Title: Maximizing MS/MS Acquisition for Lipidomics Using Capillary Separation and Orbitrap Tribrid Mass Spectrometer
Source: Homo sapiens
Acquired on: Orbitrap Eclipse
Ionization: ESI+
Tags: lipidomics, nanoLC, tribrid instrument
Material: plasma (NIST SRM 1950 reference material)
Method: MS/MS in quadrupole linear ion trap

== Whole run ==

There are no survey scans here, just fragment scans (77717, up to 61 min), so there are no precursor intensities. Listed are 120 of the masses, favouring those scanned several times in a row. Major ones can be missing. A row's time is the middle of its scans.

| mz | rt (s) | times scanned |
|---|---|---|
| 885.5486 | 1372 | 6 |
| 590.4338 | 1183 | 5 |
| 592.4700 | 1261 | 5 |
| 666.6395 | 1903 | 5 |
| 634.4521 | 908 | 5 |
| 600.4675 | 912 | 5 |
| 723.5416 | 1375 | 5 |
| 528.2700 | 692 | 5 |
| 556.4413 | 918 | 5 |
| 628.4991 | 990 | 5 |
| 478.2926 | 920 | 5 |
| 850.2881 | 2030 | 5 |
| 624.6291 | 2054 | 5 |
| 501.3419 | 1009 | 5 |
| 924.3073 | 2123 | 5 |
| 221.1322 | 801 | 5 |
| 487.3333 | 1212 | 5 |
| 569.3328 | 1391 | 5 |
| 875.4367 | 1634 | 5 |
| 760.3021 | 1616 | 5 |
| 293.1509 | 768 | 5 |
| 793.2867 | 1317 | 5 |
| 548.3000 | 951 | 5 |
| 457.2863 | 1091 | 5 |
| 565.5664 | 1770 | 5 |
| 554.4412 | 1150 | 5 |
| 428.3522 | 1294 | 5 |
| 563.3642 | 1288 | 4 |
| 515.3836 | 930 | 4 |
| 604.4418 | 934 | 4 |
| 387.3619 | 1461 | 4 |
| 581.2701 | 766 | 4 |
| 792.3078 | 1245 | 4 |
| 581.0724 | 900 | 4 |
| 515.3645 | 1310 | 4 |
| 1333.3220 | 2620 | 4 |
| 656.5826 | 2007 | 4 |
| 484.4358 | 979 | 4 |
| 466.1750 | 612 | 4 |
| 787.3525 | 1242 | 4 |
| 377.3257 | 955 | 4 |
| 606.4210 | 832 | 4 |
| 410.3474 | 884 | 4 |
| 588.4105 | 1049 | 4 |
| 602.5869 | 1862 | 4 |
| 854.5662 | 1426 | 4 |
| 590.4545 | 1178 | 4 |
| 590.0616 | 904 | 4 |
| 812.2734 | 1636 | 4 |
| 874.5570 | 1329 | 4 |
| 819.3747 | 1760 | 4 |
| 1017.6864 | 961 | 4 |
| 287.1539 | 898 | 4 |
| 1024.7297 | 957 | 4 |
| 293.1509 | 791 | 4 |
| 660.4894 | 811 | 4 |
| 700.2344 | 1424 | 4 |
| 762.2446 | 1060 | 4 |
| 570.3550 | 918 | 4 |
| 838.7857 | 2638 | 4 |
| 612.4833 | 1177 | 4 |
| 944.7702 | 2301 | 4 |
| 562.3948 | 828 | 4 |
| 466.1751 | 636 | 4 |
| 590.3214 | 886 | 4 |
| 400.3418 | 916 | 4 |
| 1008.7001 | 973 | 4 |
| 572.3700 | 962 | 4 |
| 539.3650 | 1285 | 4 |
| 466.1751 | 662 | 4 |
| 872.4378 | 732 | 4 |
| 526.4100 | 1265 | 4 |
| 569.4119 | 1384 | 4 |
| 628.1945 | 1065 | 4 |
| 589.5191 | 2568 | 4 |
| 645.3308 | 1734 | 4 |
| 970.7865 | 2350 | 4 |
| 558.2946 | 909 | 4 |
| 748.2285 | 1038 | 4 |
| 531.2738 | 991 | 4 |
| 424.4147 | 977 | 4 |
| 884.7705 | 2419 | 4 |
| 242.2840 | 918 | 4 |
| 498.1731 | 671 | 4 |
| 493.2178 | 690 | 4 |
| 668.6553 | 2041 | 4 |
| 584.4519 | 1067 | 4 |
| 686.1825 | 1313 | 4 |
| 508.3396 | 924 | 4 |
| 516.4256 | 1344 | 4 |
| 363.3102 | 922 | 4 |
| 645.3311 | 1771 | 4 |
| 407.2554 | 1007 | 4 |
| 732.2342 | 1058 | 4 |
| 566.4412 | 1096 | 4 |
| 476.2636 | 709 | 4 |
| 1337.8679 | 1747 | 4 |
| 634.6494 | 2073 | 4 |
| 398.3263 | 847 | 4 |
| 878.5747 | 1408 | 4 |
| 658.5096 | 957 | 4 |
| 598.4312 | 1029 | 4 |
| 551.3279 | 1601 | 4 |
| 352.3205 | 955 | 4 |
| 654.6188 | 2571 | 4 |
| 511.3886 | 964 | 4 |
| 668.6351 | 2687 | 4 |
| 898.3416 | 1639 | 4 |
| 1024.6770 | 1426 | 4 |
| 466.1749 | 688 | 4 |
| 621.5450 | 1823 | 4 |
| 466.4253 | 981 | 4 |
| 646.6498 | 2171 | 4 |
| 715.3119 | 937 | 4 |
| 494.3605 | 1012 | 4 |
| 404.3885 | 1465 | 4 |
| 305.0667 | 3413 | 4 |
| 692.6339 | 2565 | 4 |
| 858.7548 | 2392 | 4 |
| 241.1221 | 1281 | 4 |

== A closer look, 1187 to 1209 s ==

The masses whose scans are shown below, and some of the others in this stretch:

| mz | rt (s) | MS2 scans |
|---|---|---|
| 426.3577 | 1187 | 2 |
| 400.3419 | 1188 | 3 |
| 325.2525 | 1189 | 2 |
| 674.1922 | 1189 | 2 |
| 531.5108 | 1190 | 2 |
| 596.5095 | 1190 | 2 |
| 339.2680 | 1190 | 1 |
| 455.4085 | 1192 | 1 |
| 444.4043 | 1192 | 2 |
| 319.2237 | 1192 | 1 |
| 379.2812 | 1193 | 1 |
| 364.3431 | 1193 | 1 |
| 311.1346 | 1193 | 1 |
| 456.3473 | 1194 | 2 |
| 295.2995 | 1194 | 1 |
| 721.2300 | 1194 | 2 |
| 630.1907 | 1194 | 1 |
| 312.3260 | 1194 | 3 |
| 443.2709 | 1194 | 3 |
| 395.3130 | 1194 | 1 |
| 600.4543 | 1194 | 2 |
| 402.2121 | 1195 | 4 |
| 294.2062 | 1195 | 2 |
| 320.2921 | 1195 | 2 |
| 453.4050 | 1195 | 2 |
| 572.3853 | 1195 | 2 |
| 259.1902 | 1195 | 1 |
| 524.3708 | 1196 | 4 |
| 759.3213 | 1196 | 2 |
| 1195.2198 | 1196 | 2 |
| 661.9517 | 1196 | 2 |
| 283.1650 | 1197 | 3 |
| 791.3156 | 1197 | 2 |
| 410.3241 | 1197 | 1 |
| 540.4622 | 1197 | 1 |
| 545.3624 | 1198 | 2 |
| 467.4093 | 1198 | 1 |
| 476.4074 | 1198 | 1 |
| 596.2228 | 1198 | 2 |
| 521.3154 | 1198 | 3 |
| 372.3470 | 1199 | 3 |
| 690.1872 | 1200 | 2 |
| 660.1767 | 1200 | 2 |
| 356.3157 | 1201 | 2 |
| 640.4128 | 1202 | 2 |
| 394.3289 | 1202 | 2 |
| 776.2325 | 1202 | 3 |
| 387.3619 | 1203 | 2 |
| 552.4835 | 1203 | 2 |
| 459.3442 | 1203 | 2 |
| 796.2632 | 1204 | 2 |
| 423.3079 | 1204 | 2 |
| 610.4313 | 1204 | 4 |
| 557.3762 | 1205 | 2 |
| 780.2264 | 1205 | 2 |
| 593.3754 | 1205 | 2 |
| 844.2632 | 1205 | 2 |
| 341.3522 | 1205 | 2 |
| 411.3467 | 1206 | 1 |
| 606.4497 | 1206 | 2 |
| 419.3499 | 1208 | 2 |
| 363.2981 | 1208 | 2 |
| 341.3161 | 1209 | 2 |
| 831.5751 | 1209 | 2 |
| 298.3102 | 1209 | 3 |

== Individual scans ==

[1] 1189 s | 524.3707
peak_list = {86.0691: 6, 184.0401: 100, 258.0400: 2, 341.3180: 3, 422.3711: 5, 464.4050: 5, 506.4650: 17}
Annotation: Ion formula C26H55NO7P+; adduct and structure open. This scan alone may not settle the call.

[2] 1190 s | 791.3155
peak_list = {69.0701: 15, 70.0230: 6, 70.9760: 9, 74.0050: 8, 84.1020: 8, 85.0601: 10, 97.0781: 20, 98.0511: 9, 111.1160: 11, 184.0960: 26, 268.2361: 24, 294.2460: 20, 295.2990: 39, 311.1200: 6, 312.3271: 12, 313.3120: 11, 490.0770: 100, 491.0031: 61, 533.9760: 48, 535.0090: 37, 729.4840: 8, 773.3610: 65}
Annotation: Unknown.

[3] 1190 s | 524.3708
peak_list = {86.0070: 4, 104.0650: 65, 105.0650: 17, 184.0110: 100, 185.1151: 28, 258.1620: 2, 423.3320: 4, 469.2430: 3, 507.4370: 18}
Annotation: Ion formula C26H55NO7P+; adduct and structure open. This scan alone may not settle the call. Much of the strong signal is not assigned to this ion.

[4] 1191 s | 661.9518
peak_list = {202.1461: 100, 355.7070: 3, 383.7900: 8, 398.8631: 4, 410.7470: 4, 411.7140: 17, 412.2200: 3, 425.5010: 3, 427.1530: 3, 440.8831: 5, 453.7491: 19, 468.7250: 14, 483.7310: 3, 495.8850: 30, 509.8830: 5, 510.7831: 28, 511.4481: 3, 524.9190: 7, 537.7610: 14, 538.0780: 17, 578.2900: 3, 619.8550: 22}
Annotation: Reads as inorganic or metal-containing ion.

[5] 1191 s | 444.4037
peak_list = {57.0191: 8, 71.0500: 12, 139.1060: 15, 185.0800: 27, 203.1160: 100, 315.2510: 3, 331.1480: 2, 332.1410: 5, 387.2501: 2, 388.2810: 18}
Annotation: Tentative composition C26H54NO4+. This scan alone may not settle the call.

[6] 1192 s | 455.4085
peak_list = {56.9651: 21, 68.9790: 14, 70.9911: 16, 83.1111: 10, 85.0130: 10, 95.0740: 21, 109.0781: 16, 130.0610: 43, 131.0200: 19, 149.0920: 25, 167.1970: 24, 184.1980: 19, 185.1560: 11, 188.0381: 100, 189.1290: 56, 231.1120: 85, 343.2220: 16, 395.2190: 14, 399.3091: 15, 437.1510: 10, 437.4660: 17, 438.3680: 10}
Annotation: Unknown.

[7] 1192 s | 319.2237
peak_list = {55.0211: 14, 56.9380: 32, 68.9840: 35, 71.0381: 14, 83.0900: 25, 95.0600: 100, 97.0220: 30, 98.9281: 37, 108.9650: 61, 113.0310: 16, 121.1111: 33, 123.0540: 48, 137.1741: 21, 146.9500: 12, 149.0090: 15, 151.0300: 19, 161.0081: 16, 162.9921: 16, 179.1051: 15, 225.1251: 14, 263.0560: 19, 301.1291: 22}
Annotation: Unknown.

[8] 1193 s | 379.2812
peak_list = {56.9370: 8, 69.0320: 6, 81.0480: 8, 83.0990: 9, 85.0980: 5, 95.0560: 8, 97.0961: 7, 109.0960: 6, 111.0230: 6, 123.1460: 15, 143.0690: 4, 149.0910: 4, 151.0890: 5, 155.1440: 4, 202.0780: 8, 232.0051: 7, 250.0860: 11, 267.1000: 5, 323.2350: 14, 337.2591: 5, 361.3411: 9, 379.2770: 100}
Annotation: No confident match or formula.

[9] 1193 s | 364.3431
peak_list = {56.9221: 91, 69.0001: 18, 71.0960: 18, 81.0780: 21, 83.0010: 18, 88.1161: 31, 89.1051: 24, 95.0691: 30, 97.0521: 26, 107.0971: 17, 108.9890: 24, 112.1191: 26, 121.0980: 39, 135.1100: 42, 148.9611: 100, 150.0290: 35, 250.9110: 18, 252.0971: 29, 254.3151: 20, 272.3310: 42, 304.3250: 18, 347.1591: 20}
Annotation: No confident match or formula.

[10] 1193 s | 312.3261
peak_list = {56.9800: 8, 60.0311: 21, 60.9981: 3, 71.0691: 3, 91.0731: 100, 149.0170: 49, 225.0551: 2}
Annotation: Ion formula C20H42NO+; adduct and structure open. This scan alone may not settle the call. Much of the strong signal is not assigned to this ion.

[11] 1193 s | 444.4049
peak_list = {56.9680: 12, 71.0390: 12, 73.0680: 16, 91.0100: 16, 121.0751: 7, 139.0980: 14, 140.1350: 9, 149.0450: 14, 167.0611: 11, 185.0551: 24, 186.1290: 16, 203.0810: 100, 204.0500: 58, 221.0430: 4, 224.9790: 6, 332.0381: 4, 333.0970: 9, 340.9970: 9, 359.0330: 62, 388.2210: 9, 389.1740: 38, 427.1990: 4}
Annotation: Ion formula C26H54NO4+; adduct and structure open. This scan alone may not settle the call. Much of the strong signal is not assigned to this ion.

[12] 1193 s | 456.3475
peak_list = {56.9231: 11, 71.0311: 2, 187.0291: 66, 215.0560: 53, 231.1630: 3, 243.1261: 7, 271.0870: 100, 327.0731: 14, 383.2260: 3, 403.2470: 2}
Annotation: Tentative composition C29H46NO3+. This scan alone may not settle the call. Much of the strong signal is not assigned to this ion.

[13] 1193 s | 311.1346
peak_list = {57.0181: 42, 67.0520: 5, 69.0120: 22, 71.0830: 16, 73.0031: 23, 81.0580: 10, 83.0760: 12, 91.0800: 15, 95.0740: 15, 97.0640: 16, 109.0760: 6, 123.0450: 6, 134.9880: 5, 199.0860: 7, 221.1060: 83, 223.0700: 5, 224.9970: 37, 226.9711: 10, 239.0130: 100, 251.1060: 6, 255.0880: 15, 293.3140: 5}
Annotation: Reads as siloxane background ion. This scan alone may not settle the call.

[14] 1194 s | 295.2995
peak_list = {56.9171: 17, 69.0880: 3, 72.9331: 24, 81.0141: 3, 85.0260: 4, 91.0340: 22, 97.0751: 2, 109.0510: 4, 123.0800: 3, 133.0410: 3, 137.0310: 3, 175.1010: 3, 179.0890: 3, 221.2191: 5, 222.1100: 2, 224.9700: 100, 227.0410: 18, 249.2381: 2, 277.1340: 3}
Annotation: Tentative composition C20H39O+. This ion alone may not settle the call. Much of the strong signal is not assigned to this ion.

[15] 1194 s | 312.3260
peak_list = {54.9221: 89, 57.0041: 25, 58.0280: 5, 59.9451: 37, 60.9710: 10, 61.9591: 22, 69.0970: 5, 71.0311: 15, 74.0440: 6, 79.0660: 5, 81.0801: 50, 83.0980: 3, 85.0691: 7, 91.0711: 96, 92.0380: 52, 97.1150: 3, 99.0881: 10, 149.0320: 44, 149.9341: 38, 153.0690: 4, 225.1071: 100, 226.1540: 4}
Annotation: Ion formula C20H42NO+; adduct and structure open. This scan alone may not settle the call. Much of the strong signal is not assigned to this ion.

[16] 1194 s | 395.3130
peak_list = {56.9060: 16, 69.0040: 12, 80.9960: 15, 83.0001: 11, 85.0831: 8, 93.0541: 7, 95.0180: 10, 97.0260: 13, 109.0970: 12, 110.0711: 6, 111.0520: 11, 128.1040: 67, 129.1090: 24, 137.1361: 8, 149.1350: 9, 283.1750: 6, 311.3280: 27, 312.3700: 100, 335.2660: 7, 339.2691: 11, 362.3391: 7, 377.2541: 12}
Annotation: No confident match or formula.

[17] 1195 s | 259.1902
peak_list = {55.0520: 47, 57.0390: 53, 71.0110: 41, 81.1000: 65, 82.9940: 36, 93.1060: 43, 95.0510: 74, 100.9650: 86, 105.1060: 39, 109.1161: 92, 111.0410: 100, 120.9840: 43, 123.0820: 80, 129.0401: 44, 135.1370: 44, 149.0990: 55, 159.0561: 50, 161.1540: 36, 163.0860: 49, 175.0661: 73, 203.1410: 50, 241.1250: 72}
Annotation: No annotation.

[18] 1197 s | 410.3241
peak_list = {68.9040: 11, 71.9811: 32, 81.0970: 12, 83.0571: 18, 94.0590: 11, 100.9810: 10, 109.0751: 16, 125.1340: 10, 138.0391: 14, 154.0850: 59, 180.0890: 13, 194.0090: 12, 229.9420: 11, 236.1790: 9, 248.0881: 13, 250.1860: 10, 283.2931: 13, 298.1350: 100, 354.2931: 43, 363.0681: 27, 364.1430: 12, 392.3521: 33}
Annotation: No annotation.

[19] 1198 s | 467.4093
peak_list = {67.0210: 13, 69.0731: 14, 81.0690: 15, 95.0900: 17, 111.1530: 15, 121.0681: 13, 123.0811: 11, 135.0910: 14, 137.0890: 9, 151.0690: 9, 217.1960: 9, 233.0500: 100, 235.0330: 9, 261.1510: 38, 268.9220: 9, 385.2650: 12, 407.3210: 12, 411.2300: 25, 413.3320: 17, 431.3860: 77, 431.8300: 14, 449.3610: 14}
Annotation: Precursor loses 2 H2O to 431.3860.

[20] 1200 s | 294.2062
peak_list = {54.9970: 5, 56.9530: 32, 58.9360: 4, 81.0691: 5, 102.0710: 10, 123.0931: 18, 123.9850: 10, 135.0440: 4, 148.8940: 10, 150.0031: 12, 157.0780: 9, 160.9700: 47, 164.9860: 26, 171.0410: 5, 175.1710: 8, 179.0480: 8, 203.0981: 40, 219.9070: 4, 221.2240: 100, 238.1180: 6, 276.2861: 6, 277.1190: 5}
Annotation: Tentative composition C17H28NO3+. Much of the strong signal is not assigned to this ion.

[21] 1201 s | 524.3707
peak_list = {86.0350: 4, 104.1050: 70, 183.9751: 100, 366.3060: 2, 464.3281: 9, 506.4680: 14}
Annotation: Ion formula C26H55NO7P+; adduct and structure open. This scan alone may not settle the call.

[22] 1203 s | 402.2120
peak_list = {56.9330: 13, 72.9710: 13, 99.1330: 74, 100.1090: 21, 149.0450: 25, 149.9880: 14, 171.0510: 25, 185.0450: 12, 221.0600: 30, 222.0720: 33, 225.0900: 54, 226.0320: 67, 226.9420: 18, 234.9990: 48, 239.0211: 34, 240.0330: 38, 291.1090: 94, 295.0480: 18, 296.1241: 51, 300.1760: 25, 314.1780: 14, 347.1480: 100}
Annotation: Reads as siloxane background ion. This scan alone may not settle the call.

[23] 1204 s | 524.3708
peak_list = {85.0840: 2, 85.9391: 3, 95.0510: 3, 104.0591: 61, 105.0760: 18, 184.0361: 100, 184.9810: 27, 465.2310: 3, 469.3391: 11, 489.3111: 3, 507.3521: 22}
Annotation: Tentative composition C26H55NO7P+.

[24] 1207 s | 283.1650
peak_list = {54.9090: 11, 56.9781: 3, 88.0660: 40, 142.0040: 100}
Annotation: Tentative composition C14H23N2O4+. This scan alone may not settle the call.
Chance of each structure for C7H11NO2 [2M+H]+: 1-morpholin-4-ylprop-2-en-1-one, C=CC(=O)N1CCOCC1: 0.24; not listed: 0.76

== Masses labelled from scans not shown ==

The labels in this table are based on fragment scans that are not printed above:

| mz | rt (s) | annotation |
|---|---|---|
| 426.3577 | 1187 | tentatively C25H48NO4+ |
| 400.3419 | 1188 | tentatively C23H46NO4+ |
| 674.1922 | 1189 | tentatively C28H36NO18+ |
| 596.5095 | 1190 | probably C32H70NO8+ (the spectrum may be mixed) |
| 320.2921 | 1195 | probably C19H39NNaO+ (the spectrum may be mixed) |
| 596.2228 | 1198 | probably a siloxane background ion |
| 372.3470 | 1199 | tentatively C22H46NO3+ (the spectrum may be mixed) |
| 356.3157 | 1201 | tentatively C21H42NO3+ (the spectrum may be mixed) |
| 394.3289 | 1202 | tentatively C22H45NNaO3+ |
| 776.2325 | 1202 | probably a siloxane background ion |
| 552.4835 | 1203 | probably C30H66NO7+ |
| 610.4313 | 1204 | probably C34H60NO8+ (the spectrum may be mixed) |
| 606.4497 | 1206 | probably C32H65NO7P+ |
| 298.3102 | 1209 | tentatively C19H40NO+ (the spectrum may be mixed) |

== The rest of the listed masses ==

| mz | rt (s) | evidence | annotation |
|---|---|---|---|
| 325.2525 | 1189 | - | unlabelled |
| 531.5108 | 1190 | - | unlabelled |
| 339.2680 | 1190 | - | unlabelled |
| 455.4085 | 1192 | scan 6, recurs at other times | unlabelled (perhaps background, or a peak's tail) |
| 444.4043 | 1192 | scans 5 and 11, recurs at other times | tentatively C26H54NO4+ (perhaps background, or a peak's tail) |
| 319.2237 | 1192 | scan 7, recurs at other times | unlabelled (perhaps background, or a peak's tail) |
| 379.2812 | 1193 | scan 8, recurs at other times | unlabelled (perhaps background, or a peak's tail) |
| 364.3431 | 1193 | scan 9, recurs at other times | unlabelled (perhaps background, or a peak's tail) |
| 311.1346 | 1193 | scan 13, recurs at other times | probably a siloxane background ion (perhaps background, or a peak's tail) |
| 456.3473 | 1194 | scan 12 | tentatively C29H46NO3+ (the spectrum may be mixed) |
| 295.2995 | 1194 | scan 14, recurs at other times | tentatively C20H39O+ (the spectrum may be mixed) (perhaps background, or a peak's tail) |
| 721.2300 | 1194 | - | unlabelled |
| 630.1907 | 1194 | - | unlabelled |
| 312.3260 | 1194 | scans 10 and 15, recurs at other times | probably C20H42NO+ (the spectrum may be mixed) (perhaps background, or a peak's tail) |
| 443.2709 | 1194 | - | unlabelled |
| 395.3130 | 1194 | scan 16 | unlabelled |
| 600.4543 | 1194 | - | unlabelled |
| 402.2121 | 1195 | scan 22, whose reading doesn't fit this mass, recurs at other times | unlabelled (perhaps background, or a peak's tail) |
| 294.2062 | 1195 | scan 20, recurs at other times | tentatively C17H28NO3+ (the spectrum may be mixed) (perhaps background, or a peak's tail) |
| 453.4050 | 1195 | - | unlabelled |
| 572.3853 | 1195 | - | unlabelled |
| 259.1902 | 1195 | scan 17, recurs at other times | unlabelled (perhaps background, or a peak's tail) |
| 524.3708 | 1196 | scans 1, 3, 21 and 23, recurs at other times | probably C26H55NO7P+ (perhaps background, or a peak's tail) |
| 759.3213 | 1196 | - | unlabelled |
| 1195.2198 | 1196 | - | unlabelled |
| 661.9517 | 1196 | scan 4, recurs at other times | probably an inorganic or metal-containing ion (perhaps background, or a peak's tail) |
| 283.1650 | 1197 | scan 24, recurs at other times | tentatively C14H23N2O4+ (perhaps background, or a peak's tail) |
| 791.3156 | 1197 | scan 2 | unlabelled |
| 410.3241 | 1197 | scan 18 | unlabelled |
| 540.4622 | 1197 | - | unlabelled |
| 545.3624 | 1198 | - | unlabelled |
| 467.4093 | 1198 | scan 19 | unlabelled |
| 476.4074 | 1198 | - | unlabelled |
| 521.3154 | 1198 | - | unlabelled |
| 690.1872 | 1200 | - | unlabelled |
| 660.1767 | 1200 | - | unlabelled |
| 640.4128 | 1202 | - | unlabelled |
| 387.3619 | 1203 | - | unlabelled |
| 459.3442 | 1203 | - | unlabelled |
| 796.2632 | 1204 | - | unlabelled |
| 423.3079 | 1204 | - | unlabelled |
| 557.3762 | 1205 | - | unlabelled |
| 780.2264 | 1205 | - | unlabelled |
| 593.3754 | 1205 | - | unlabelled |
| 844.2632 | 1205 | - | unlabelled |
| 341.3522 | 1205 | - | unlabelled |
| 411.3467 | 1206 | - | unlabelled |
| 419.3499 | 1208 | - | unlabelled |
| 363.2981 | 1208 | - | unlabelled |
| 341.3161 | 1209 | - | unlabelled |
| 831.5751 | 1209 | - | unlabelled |